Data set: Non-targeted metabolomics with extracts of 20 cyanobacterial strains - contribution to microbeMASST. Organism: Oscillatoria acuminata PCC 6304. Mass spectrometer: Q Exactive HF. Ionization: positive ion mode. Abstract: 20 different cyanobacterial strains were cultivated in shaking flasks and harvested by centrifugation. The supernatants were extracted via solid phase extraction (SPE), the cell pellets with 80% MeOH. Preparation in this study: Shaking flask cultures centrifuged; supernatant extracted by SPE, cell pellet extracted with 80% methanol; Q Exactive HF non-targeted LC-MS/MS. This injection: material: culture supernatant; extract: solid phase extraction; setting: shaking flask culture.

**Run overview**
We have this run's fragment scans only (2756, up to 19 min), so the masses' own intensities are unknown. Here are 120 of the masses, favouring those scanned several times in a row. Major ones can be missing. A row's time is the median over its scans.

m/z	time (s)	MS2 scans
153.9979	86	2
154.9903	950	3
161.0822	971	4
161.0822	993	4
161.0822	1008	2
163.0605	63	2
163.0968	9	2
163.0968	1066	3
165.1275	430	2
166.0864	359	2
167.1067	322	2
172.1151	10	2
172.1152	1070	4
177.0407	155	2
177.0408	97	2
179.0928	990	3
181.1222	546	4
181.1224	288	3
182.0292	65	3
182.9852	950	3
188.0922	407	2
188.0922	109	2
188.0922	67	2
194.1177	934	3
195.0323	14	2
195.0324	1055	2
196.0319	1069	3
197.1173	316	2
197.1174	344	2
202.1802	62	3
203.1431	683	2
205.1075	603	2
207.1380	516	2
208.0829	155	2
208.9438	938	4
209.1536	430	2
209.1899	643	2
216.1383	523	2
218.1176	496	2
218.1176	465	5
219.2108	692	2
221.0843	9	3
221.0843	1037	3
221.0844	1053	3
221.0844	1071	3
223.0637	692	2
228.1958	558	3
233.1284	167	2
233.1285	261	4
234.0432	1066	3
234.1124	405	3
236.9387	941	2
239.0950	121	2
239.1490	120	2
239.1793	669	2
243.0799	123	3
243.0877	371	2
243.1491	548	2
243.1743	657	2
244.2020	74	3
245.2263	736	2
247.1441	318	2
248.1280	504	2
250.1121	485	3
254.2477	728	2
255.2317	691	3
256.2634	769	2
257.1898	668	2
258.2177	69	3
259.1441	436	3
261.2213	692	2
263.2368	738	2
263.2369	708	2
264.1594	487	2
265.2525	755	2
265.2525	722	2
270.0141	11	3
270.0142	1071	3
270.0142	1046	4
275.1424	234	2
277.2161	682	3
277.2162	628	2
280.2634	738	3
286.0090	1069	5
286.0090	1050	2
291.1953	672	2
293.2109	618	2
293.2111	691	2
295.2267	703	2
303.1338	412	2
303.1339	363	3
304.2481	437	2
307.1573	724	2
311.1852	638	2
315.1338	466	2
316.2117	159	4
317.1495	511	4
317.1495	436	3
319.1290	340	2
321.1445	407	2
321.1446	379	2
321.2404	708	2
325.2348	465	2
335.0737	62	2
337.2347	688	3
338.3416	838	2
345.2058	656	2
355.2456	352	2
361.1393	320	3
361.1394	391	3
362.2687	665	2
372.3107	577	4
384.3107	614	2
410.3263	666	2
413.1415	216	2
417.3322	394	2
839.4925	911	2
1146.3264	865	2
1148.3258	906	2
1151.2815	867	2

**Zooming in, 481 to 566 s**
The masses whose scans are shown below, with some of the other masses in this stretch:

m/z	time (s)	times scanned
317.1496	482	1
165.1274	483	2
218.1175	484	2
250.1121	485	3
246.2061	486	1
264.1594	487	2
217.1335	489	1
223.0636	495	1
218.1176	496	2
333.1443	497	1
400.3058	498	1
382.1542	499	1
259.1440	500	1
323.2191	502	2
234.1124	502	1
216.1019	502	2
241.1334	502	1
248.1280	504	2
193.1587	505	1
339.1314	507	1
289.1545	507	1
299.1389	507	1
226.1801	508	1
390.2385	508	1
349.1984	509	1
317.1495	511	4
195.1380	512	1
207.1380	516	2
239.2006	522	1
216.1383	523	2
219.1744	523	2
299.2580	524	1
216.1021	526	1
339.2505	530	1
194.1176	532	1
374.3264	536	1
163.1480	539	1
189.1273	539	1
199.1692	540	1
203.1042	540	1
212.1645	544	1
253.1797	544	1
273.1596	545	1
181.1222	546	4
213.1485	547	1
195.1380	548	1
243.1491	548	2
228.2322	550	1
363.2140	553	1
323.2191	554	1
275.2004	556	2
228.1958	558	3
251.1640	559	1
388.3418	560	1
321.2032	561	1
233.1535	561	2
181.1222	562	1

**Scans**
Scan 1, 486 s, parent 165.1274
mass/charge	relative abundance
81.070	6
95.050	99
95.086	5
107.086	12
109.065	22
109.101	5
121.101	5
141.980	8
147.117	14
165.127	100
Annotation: Level 3: related to the [M+H]+ ion of Cashmeran, CC1C(C)(C)C2=C(C(=O)CCC2)C1(C)C, with -C3H6 (-42.0470 Da). Ion C11H17O+, neutral C11H16O. The link is tentative.
Assigned peaks: 165.127: precursor | 147.117: C11H15+ (loss of H2O) | 121.101: C9H13+ (loss of C2H4O) | 109.101: C8H13+ (loss of C3H4O) | 109.065: C7H9O+ (loss of C4H8) | 107.086: C8H11+ (loss of C3H6O) | 95.086: C7H11+ (loss of C4H6O) | 95.050: C6H7O+ (loss of C5H10) | 81.070: C6H9+ (loss of C5H8O)

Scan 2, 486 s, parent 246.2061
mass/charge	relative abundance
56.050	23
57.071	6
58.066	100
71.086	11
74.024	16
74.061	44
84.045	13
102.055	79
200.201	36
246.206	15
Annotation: Likely formula C13H27NO3 ([M+H]+, ion C13H28NO3+). Estimated probability 0.97. Likely class: Carboxylic acids and derivatives.
Assigned peaks: 246.206: precursor | 200.201: C12H26NO+ (loss of CH2O2) | 102.055: C4H8NO2+ (loss of C9H20O) | 84.045: C4H6NO+ | 74.061: C3H8NO+ (loss of C10H20O2) | 74.024: C2H4NO2+ (loss of C11H24O) | 71.086: C5H11+ (loss of C8H17NO3) | 58.066: C3H8N+ (loss of C10H20O3) | 57.071: C4H9+ (loss of C9H19NO3) | 56.050: C3H6N+ (loss of C10H22O3)

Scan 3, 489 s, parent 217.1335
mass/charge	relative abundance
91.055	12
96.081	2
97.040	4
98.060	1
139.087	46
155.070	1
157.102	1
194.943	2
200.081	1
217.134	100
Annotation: Likely formula C13H16N2O ([M+H]+, ion C13H17N2O+). Estimated probability 0.98.
Assigned peaks: 217.134: precursor | 139.087: C7H11N2O+ (loss of C6H6) | 97.040: C4H5N2O+ (loss of C9H12) | 96.081: C6H10N+ (loss of C7H7NO) | 91.055: C7H7+ (loss of C6H10N2O)

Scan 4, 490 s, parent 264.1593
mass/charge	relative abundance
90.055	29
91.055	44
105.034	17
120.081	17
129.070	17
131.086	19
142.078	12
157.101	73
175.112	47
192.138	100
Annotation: Likely formula C15H21NO3 ([M+H]+, ion C15H22NO3+). Estimated probability 0.94.
Assigned peaks: 192.138: C12H18NO+ (loss of C3H4O2) | 175.112: C12H15O+ (loss of C3H7NO2) | 157.101: C12H13+ (loss of C3H9NO3) | 142.078: C11H10+• | 131.086: C10H11+ (loss of C5H11NO3) | 129.070: C10H9+ (loss of C5H13NO3) | 120.081: C8H10N+ (loss of C7H12O3) | 105.034: C7H5O+ (loss of C8H17NO2) | 91.055: C7H7+ (loss of C8H15NO3) | 90.055: C3H8NO2+ (loss of C12H14O)

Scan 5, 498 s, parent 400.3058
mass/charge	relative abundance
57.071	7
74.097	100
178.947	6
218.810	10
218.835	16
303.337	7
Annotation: The ion is C22H42NO5+. Estimated probability 0.94.
Assigned peaks: 74.097: C4H12N+ | 57.071: C4H9+

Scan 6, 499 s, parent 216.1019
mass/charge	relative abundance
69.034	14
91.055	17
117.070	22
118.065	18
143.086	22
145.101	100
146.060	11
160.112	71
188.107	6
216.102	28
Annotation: The ion is C13H14NO2+. Estimated probability 0.91.
Assigned peaks: 216.102: precursor | 188.107: C12H14NO+ (loss of CO) | 160.112: C11H14N+ (loss of C2O2) | 146.060: C9H8NO+ (loss of C4H6O) | 145.101: C11H13+ (loss of C2HNO2) | 143.086: C11H11+ (loss of C2H3NO2) | 118.065: C8H8N+ (loss of C5H6O2) | 117.070: C9H9+ (loss of C4H5NO2) | 91.055: C7H7+ (loss of C6H7NO2) | 69.034: C4H5O+ (loss of C9H9NO)

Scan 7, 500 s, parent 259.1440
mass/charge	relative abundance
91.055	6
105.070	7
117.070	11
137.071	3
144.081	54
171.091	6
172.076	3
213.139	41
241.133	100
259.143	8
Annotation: Likely formula C15H18N2O2 ([M+H]+, ion C15H19N2O2+). Estimated probability 0.88.
Assigned peaks: 259.143: precursor | 241.133: C15H17N2O+ (loss of H2O) | 213.139: C14H17N2+ (loss of CH2O2) | 171.091: C11H11N2+ (loss of C4H8O2) | 144.081: C10H10N+ (loss of C5H9NO2) | 117.070: C9H9+ (loss of C6H10N2O2) | 105.070: C8H9+ (loss of C7H10N2O2) | 91.055: C7H7+ (loss of C8H12N2O2)

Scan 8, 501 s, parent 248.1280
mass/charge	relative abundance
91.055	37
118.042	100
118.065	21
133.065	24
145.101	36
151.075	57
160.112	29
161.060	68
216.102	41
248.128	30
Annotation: The ion is C14H18NO3+. Estimated probability 0.97.
Assigned peaks: 248.128: precursor | 216.102: C13H14NO2+ (loss of CH4O) | 161.060: C10H9O2+ (loss of C4H9NO) | 160.112: C11H14N+ (loss of C3H4O3) | 151.075: C9H11O2+ (loss of C5H7NO) | 145.101: C11H13+ (loss of C3H5NO3) | 133.065: C9H9O+ (loss of C5H9NO2) | 118.065: C8H8N+ (loss of C6H10O3) | 118.042: C8H6O+• | 91.055: C7H7+ (loss of C7H11NO3)

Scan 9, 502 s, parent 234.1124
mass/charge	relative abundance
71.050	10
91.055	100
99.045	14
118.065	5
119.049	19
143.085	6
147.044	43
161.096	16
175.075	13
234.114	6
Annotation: The ion is C13H16NO3+. Estimated probability 0.97.
Assigned peaks: 234.114: precursor | 175.075: C11H11O2+ (loss of C2H5NO) | 161.096: C11H13O+ (loss of C2H3NO2) | 147.044: C9H7O2+ (loss of C4H9NO) | 143.085: C11H11+ (loss of C2H5NO3) | 119.049: C8H7O+ (loss of C5H9NO2) | 118.065: C8H8N+ (loss of C5H8O3) | 99.045: C5H7O2+ (loss of C8H9NO) | 91.055: C7H7+ (loss of C6H9NO3) | 71.050: C4H7O+ (loss of C9H9NO2)

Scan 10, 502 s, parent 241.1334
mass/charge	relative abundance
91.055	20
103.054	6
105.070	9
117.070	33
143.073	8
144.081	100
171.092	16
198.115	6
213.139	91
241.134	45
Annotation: Comes out with scan 7, and together they fit one molecule, C15H18N2O2, as [M+H]+ there and [M+H-H2O]+ here. The ion is then C15H17N2O+.
Assigned peaks: 241.134: precursor | 213.139: C14H17N2+ (loss of CO) | 171.092: C11H11N2+ (loss of C4H6O) | 144.081: C10H10N+ (loss of C5H7NO) | 117.070: C9H9+ (loss of C6H8N2O) | 105.070: C8H9+ (loss of C7H8N2O) | 103.054: C8H7+ (loss of C7H10N2O) | 91.055: C7H7+ (loss of C8H10N2O)

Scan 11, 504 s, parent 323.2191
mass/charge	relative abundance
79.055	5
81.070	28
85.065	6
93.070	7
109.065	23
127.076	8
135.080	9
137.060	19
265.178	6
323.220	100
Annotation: Low-mass fragments fit 127.076 C7H11O2+, 109.065 C7H9O+, 93.070 C7H9+, 85.065 C5H9O+, 81.070 C6H9+, 79.055 C6H7+. Candidate ion formulas, none certain: C17H32NaO4+ 0.12.

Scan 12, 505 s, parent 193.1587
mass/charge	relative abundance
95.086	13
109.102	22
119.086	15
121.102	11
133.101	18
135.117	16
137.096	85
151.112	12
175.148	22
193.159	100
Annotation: The ion is C13H21O+. Estimated probability 1.00.
Assigned peaks: 193.159: precursor | 175.148: C13H19+ (loss of H2O) | 151.112: C10H15O+ (loss of C3H6) | 137.096: C9H13O+ (loss of C4H8) | 135.117: C10H15+ (loss of C3H6O) | 133.101: C10H13+ (loss of C3H8O) | 121.102: C9H13+ (loss of C4H8O) | 119.086: C9H11+ (loss of C4H10O) | 109.102: C8H13+ (loss of C5H8O) | 95.086: C7H11+ (loss of C6H10O)
Chance of each structure: Ionone, CC(=O)C=CC1C(C)=CCCC1(C)C as [M+H]+, p=0.08 | 2-(3-hydroxy-3-methylbutyl)-4,4-dimethylcyclohex-2-en-1-one, CC(C)(O)CCC1=CC(C)(C)CCC1=O as [M+H-H2O]+, p=0.04 | 2-butyl-4,4-dimethyl-6-methylidenecyclohex-2-en-1-one, C=C1CC(C)(C)C=C(CCCC)C1=O as [M+H]+, p=0.03 | other, p=0.85

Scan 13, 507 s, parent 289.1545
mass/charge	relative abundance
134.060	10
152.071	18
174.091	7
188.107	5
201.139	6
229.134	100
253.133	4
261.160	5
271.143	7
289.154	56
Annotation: The ion is C16H21N2O3+. Estimated probability 1.00.
Assigned peaks: 289.154: precursor | 261.160: C15H21N2O2+ (loss of CO) | 253.133: C16H17N2O+ (loss of 2 H2O) | 229.134: C14H17N2O+ (loss of C2H4O2) | 201.139: C13H17N2+ (loss of C3H4O3) | 188.107: C12H14NO+ (loss of C4H7NO2) | 174.091: C11H12NO+ (loss of C5H9NO2) | 152.071: C8H10NO2+ (loss of C8H11NO) | 134.060: C8H8NO+ (loss of C8H13NO2)

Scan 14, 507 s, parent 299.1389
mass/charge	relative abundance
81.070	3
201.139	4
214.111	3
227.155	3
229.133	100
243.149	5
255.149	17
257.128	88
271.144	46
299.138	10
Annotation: The ion is C17H19N2O3+. Estimated probability 0.98.
Assigned peaks: 299.138: precursor | 271.144: C16H19N2O2+ (loss of CO) | 257.128: C15H17N2O2+ (loss of C2H2O) | 255.149: C16H19N2O+ (loss of CO2) | 243.149: C15H19N2O+ (loss of C2O2) | 229.133: C14H17N2O+ (loss of C3H2O2) | 201.139: C13H17N2+ (loss of C4H2O3)

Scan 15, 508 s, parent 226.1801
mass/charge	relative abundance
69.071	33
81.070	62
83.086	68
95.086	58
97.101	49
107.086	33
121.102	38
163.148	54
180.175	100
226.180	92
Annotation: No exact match. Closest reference: FA 13:1;O2 ([M+H-H2O]+ 227.1642), shifted by -0.9840 (+HN -O). Ion formula C13H24NO2+. Likely change: O replaced by NH (such as acid to amide). Treat the relationship as a lead only.
Assigned peaks: 226.180: precursor | 180.175: C12H22N+ (loss of CH2O2) | 163.148: C12H19+ (loss of CH5NO2) | 121.102: C9H13+ (loss of C4H11NO2) | 107.086: C8H11+ (loss of C5H13NO2) | 97.101: C7H13+ (loss of C6H11NO2) | 95.086: C7H11+ (loss of C6H13NO2) | 83.086: C6H11+ (loss of C7H13NO2) | 81.070: C6H9+ (loss of C7H15NO2) | 69.071: C5H9+ (loss of C8H15NO2)

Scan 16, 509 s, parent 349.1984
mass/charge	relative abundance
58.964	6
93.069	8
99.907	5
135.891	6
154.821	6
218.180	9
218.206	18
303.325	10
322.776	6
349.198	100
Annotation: Tentative composition C18H30NaO5+. This ion alone may not settle the call.

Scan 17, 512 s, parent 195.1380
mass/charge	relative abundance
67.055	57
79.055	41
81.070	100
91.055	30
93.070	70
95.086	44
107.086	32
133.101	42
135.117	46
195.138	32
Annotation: The ion is C12H19O2+. Estimated probability 1.00.
Assigned peaks: 195.138: precursor | 135.117: C10H15+ (loss of C2H4O2) | 133.101: C10H13+ (loss of C2H6O2) | 107.086: C8H11+ (loss of C4H8O2) | 95.086: C7H11+ (loss of C5H8O2) | 93.070: C7H9+ (loss of C5H10O2) | 91.055: C7H7+ (loss of C5H12O2) | 81.070: C6H9+ (loss of C6H10O2) | 79.055: C6H7+ (loss of C6H12O2) | 67.055: C5H7+ (loss of C7H12O2)

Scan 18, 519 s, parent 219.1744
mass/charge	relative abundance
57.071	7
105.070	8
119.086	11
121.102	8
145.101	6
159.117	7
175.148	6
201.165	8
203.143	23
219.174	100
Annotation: The ion is C15H23O+. Estimated probability 1.00.
Assigned peaks: 219.174: precursor | 203.143: C14H19O+ (loss of CH4) | 201.165: C15H21+ (loss of H2O) | 175.148: C13H19+ (loss of C2H4O) | 159.117: C12H15+ (loss of C3H8O) | 145.101: C11H13+ (loss of C4H10O) | 121.102: C9H13+ (loss of C6H10O) | 119.086: C9H11+ (loss of C6H12O) | 105.070: C8H9+ (loss of C7H14O) | 57.071: C4H9+ (loss of C11H14O)
Chance of each structure for C15H24O2 [M+H-H2O]+: 3,5-Di-tert-butyl-4-hydroxybenzyl alcohol, CC(C)(C)c1cc(CO)cc(C(C)(C)C)c1O, p=0.24 | Geranyl tiglate, CC=C(C)C(=O)OCC=C(C)CCC=C(C)C, p=0.06 | 2,6-di-tert-butyl-4-methoxyphenol, COc1cc(C(C)(C)C)c(O)c(C(C)(C)C)c1, p=0.03 | other, p=0.67

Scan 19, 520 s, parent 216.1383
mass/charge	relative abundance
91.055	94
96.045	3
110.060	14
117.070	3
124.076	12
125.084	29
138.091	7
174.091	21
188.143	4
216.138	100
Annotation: Likely formula C14H17NO ([M+H]+, ion C14H18NO+). Estimated probability 0.77.
Assigned peaks: 216.138: precursor | 188.143: C13H18N+ (loss of CO) | 174.091: C11H12NO+ (loss of C3H6) | 138.091: C8H12NO+ (loss of C6H6) | 124.076: C7H10NO+ (loss of C7H8) | 110.060: C6H8NO+ (loss of C8H10) | 91.055: C7H7+ (loss of C7H11NO)

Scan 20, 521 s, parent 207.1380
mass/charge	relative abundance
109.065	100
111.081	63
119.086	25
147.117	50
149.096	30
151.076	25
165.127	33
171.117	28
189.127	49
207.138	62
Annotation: The ion is C13H19O2+. Estimated probability 1.00.
Assigned peaks: 207.138: precursor | 189.127: C13H17O+ (loss of H2O) | 171.117: C13H15+ (loss of 2 H2O) | 165.127: C11H17O+ (loss of C2H2O) | 151.076: C9H11O2+ (loss of C4H8) | 149.096: C10H13O+ (loss of C3H6O) | 147.117: C11H15+ (loss of C2H4O2) | 119.086: C9H11+ (loss of C4H8O2) | 111.081: C7H11O+ (loss of C6H8O) | 109.065: C7H9O+ (loss of C6H10O)
Chance of each structure for C13H18O2 [M+H]+: 4-Oxo-b-ionone, CC(=O)C=CC1=C(C)C(=O)CCC1(C)C, p=0.06 | CC1=CCC2(O1)C(C)=CC(=O)CC2(C)C, p=0.04 | 3,5,5-trimethyl-4-[(E)-3-oxobut-1-enyl]cyclohex-3-en-1-one, CC(=O)C=CC1=C(C)CC(=O)CC1(C)C, p=0.04 | other, p=0.86

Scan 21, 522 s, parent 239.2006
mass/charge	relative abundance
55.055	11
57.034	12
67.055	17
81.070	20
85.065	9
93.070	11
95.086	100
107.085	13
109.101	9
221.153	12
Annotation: The ion is C15H27O2+. Estimated probability 0.98.
Assigned peaks: 109.101: C8H13+ (loss of C7H14O2) | 107.085: C8H11+ (loss of C7H16O2) | 95.086: C7H11+ (loss of C8H16O2) | 93.070: C7H9+ (loss of C8H18O2) | 85.065: C5H9O+ (loss of C10H18O) | 81.070: C6H9+ (loss of C9H18O2) | 67.055: C5H7+ (loss of C10H20O2) | 57.034: C3H5O+ (loss of C12H22O) | 55.055: C4H7+ (loss of C11H20O2)

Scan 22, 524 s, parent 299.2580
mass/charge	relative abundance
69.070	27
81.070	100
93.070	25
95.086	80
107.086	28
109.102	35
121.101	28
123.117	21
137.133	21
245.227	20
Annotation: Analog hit: FA 18:2;O | [M+H]+ | delta +2.0157 | +H2. Ion C18H35O3+, neutral C18H34O3. Suggests two more hydrogens (a reduced form). The scaffold is a hypothesis.
Assigned peaks: 245.227: C18H29+ (loss of 3 H2O) | 137.133: C10H17+ (loss of C8H18O3) | 123.117: C9H15+ (loss of C9H20O3) | 121.101: C9H13+ | 109.102: C8H13+ (loss of C10H22O3) | 107.086: C8H11+ | 95.086: C7H11+ | 93.070: C7H9+ | 81.070: C6H9+ | 69.070: C5H9+

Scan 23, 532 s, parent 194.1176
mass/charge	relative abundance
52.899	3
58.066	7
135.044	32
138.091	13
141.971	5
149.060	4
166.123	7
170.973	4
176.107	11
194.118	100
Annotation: Likely formula C11H15NO2 ([M+H]+, ion C11H16NO2+). Estimated probability 0.71.
Assigned peaks: 194.118: precursor | 176.107: C11H14NO+ (loss of H2O) | 166.123: C10H16NO+ (loss of CO) | 149.060: C9H9O2+ (loss of C2H7N) | 138.091: C8H12NO+ (loss of C3H4O) | 135.044: C8H7O2+ (loss of C3H9N) | 58.066: C3H8N+ (loss of C8H8O2)

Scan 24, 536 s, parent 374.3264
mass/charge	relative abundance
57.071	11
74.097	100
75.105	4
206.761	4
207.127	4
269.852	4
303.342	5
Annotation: The ion is C21H44NO4+. Estimated probability 0.92.
Assigned peaks: 74.097: C4H12N+ | 57.071: C4H9+
Chance of each structure for C21H40O4 [M+NH4]+: [(Z)-Octadec-9-Enyl] (2r)-2,3-Bis(Oxidanyl)propanoate, CCCCCCCCC=CCCCCCCCCOC(=O)C(O)CO, p=0.11 | other, p=0.89

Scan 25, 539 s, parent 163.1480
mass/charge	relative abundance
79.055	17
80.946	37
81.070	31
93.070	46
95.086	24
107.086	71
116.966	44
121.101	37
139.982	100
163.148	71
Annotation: The ion is C12H19+. Estimated probability 0.96.
Assigned peaks: 163.148: precursor | 121.101: C9H13+ (loss of C3H6) | 107.086: C8H11+ (loss of C4H8) | 95.086: C7H11+ (loss of C5H8) | 93.070: C7H9+ (loss of C5H10) | 81.070: C6H9+ (loss of C6H10) | 79.055: C6H7+ (loss of C6H12)

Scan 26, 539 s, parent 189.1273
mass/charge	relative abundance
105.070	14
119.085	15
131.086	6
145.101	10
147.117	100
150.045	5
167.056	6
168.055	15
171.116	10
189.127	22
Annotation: The ion is C13H17O+. Estimated probability 1.00.
Assigned peaks: 189.127: precursor | 171.116: C13H15+ (loss of H2O) | 147.117: C11H15+ (loss of C2H2O) | 145.101: C11H13+ (loss of C2H4O) | 131.086: C10H11+ (loss of C3H6O) | 119.085: C9H11+ (loss of C4H6O) | 105.070: C8H9+ (loss of C5H8O)

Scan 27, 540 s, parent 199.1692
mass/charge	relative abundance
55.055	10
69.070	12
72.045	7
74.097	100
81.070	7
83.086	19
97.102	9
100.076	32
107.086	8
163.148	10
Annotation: Likely formula C12H22O2 ([M+H]+, ion C12H23O2+). Much of the strong signal is not assigned to this ion.

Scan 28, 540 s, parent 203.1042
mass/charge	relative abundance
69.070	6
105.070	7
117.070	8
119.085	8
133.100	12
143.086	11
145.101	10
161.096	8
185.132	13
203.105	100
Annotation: Tentative composition C11H16NaO2+. This scan alone may not settle the call. Estimated probability 0.90.
Assigned peaks: 203.105: precursor | 161.096: C11H13O+ | 145.101: C11H13+ | 143.086: C11H11+ | 119.085: C9H11+ (loss of C2H5NaO2) | 117.070: C9H9+ | 105.070: C8H9+ (loss of C3H7NaO2) | 69.070: C5H9+ (loss of C6H7NaO2)

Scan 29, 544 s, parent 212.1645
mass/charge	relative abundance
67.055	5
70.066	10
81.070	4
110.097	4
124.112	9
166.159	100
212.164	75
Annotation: Likely formula C12H21NO2 ([M+H]+, ion C12H22NO2+). Estimated probability 0.95. Likely class: Carboxylic acids and derivatives.
Assigned peaks: 212.164: precursor | 166.159: C11H20N+ (loss of CH2O2) | 124.112: C8H14N+ (loss of C4H8O2) | 110.097: C7H12N+ (loss of C5H10O2) | 81.070: C6H9+ (loss of C6H13NO2) | 70.066: C4H8N+ (loss of C8H14O2) | 67.055: C5H7+ (loss of C7H15NO2)
Chance of each structure for C12H21NO2 [M+H]+: 1-butyl-4-[(Z)-prop-1-enyl]pyrrolidine-2-carboxylic acid, CC=CC1CC(C(=O)O)N(CCCC)C1, p=0.11 | other, p=0.89

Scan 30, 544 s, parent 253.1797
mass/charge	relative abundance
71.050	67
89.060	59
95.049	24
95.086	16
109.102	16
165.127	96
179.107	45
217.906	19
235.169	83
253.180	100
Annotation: Likely formula C15H24O3 ([M+H]+, ion C15H25O3+). Estimated probability 0.87.
Assigned peaks: 253.180: precursor | 235.169: C15H23O2+ (loss of H2O) | 179.107: C11H15O2+ (loss of C4H10O) | 165.127: C11H17O+ (loss of C4H8O2) | 109.102: C8H13+ (loss of C7H12O3) | 95.086: C7H11+ (loss of C8H14O3) | 95.049: C6H7O+ (loss of C9H18O2) | 71.050: C4H7O+ (loss of C11H18O2)

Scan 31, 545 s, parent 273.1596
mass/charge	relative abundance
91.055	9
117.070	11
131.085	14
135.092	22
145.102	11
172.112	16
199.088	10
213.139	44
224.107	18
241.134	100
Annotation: Tentative composition C16H21N2O2+. Estimated probability 0.54.
Assigned peaks: 241.134: C15H17N2O+ (loss of CH4O) | 213.139: C14H17N2+ (loss of C2H4O2) | 199.088: C12H11N2O+ (loss of C4H10O) | 172.112: C12H14N+ (loss of C4H7NO2) | 145.102: C11H13+ (loss of C5H8N2O2) | 135.092: C8H11N2+ (loss of C8H10O2) | 131.085: C10H11+ (loss of C6H10N2O2) | 117.070: C9H9+ (loss of C7H12N2O2) | 91.055: C7H7+ (loss of C9H14N2O2)

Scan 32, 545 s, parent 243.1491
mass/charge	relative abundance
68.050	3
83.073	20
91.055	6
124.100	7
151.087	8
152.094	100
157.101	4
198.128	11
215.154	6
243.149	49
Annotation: Likely formula C15H18N2O ([M+H]+, ion C15H19N2O+). Estimated probability 0.91.
Assigned peaks: 243.149: precursor | 215.154: C14H19N2+ (loss of CO) | 198.128: C14H16N+ (loss of CH3NO) | 152.094: C8H12N2O+• | 151.087: C8H11N2O+ (loss of C7H8) | 91.055: C7H7+ (loss of C8H12N2O)

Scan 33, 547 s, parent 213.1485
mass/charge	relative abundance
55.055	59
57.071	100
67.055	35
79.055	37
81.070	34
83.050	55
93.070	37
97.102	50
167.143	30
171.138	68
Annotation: The ion is C12H21O3+. Estimated probability 1.00.
Assigned peaks: 171.138: C10H19O2+ (loss of C2H2O) | 167.143: C11H19O+ (loss of CH2O2) | 97.102: C7H13+ (loss of C5H8O3) | 93.070: C7H9+ (loss of C5H12O3) | 83.050: C5H7O+ (loss of C7H14O2) | 81.070: C6H9+ (loss of C6H12O3) | 79.055: C6H7+ (loss of C6H14O3) | 67.055: C5H7+ (loss of C7H14O3) | 57.071: C4H9+ (loss of C8H12O3) | 55.055: C4H7+ (loss of C8H14O3)

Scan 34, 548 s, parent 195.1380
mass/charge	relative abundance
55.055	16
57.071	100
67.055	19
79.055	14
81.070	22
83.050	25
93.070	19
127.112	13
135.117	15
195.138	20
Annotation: The ion is C12H19O2+. Estimated probability 1.00.
Assigned peaks: 195.138: precursor | 135.117: C10H15+ (loss of C2H4O2) | 127.112: C8H15O+ (loss of C4H4O) | 93.070: C7H9+ (loss of C5H10O2) | 83.050: C5H7O+ (loss of C7H12O) | 81.070: C6H9+ (loss of C6H10O2) | 79.055: C6H7+ (loss of C6H12O2) | 67.055: C5H7+ (loss of C7H12O2) | 57.071: C4H9+ (loss of C8H10O2) | 55.055: C4H7+ (loss of C8H12O2)

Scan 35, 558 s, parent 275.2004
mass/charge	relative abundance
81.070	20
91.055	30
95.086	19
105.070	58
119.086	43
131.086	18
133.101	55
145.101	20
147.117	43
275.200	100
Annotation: The ion is C18H27O2+. Estimated probability 1.00. Likely class: Fatty Acyls.
Assigned peaks: 275.200: precursor | 147.117: C11H15+ (loss of C7H12O2) | 145.101: C11H13+ (loss of C7H14O2) | 133.101: C10H13+ (loss of C8H14O2) | 131.086: C10H11+ (loss of C8H16O2) | 119.086: C9H11+ (loss of C9H16O2) | 105.070: C8H9+ (loss of C10H18O2) | 95.086: C7H11+ (loss of C11H16O2) | 91.055: C7H7+ (loss of C11H20O2) | 81.070: C6H9+ (loss of C12H18O2)

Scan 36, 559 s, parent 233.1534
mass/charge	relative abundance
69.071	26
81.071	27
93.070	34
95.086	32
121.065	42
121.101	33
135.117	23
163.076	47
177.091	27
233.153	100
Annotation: The ion is C15H21O2+. Estimated probability 1.00.
Assigned peaks: 233.153: precursor | 177.091: C11H13O2+ (loss of C4H8) | 163.076: C10H11O2+ (loss of C5H10) | 135.117: C10H15+ (loss of C5H6O2) | 121.101: C9H13+ (loss of C6H8O2) | 121.065: C8H9O+ (loss of C7H12O) | 95.086: C7H11+ (loss of C8H10O2) | 93.070: C7H9+ (loss of C8H12O2) | 81.071: C6H9+ (loss of C9H12O2) | 69.071: C5H9+ (loss of C10H12O2)

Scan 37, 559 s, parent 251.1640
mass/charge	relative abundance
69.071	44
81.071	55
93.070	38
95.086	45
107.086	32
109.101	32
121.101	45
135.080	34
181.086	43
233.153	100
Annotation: Likely formula C15H22O3 ([M+H]+, ion C15H23O3+). Estimated probability 0.82.
Assigned peaks: 181.086: C10H13O3+ (loss of C5H10) | 135.080: C9H11O+ (loss of C6H12O2) | 121.101: C9H13+ (loss of C6H10O3) | 109.101: C8H13+ (loss of C7H10O3) | 107.086: C8H11+ (loss of C7H12O3) | 95.086: C7H11+ (loss of C8H12O3) | 93.070: C7H9+ (loss of C8H14O3) | 81.071: C6H9+ (loss of C9H14O3) | 69.071: C5H9+ (loss of C10H14O3)

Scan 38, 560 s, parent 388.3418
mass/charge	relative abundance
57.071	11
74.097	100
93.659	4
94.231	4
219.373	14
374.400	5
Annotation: The ion is C22H46NO4+. Estimated probability 0.92.
Assigned peaks: 74.097: C4H12N+ | 57.071: C4H9+

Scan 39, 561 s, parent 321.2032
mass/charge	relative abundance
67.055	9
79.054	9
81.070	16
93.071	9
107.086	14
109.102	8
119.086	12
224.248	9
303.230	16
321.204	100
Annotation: Tentative composition C17H30NaO4+. This ion alone may not settle the call. Estimated probability 0.58.
Assigned peaks: 321.204: precursor | 119.086: C9H11+ | 109.102: C8H13+ | 107.086: C8H11+ | 93.071: C7H9+ | 81.070: C6H9+ | 79.054: C6H7+ | 67.055: C5H7+

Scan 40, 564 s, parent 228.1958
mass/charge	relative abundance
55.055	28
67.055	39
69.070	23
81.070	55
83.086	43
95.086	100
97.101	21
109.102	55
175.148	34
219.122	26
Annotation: The ion is C13H26NO2+. Estimated probability 1.00.
Assigned peaks: 175.148: C13H19+ (loss of 2 H2O + NH3) | 109.102: C8H13+ (loss of C5H13NO2) | 97.101: C7H13+ (loss of C6H13NO2) | 95.086: C7H11+ (loss of C6H15NO2) | 83.086: C6H11+ (loss of C7H15NO2) | 81.070: C6H9+ (loss of C7H17NO2) | 69.070: C5H9+ (loss of C8H17NO2) | 67.055: C5H7+ (loss of C8H19NO2) | 55.055: C4H7+ (loss of C9H19NO2)

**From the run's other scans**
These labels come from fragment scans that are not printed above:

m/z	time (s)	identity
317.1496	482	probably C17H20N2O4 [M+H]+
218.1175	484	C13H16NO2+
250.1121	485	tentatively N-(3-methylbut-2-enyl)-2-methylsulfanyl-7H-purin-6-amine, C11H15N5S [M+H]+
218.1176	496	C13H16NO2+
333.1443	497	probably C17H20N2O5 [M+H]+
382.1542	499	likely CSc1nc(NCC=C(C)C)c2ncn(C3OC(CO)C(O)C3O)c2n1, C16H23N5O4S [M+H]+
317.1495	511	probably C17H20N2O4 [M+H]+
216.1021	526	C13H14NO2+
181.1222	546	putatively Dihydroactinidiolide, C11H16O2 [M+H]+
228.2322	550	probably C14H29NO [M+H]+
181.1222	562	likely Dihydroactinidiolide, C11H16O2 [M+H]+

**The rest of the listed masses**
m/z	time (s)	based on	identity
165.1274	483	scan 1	probably C11H16O [M+H]+
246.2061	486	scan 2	probably C13H27NO3 [M+H]+
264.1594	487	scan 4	probably C15H21NO3 [M+H]+
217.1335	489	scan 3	probably C13H16N2O [M+H]+
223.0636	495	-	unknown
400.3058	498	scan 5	C22H42NO5+
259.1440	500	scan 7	probably C15H18N2O2 [M+H]+
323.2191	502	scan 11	unknown
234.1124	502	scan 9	C13H16NO3+
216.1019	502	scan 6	C13H14NO2+
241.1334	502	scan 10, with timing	probably [M+H-H2O]+ of the molecule that gives 259.1440 (C15H18N2O2)
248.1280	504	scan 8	C14H18NO3+
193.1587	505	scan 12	C13H21O+
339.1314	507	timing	probably [M+Na]+ of the molecule that gives 317.1495 (C17H20N2O4)
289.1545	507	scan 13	C16H21N2O3+
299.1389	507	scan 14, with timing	probably [M+H-H2O]+ of the molecule that gives 317.1495 (C17H20N2O4)
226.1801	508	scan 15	C13H24NO2+
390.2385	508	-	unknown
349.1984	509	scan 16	tentatively C18H30NaO5+
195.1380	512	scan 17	C12H19O2+
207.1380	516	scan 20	C13H19O2+
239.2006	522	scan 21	C15H27O2+
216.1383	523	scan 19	probably C14H17NO [M+H]+
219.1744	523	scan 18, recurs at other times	C15H23O+ (perhaps background, or a peak's tail)
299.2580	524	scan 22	probably C18H34O3 [M+H]+
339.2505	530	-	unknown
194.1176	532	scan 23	probably C11H15NO2 [M+H]+
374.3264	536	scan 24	C21H44NO4+
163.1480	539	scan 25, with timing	probably [M+H-2H2O]+ of the molecule that gives 199.1692 (C12H22O2)
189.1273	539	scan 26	C13H17O+
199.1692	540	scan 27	probably C12H22O2 [M+H]+ (the spectrum may be mixed)
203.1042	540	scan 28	tentatively C11H16NaO2+
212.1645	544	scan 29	probably C12H21NO2 [M+H]+
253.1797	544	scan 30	probably C15H24O3 [M+H]+
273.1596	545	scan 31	tentatively C16H21N2O2+
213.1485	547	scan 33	C12H21O3+
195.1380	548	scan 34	C12H19O2+
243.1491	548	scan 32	probably C15H18N2O [M+H]+
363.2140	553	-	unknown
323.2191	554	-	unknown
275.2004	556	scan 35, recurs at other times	C18H27O2+ (perhaps background, or a peak's tail)
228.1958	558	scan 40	C13H26NO2+
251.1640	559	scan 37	probably C15H22O3 [M+H]+
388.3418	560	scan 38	C22H46NO4+
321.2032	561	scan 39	tentatively C17H30NaO4+
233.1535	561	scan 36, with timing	probably [M+H-H2O]+ of the molecule that gives 251.1640 (C15H22O3)

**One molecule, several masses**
- At 500 s, 2 masses probably come from one molecule, C15H18N2O2: 259.1440 [M+H]+ and 241.1334 [M+H-H2O]+.
- At 511 s, 3 masses probably come from one molecule, C17H20N2O4: 317.1495 [M+H]+, 339.1314 [M+Na]+ and 299.1389 [M+H-H2O]+.
- At 540 s, 2 masses probably come from one molecule, C12H22O2: 199.1692 [M+H]+ and 163.1480 [M+H-2H2O]+.
- At 559 s, 2 masses probably come from one molecule, C15H22O3: 251.1640 [M+H]+ and 233.1535 [M+H-H2O]+.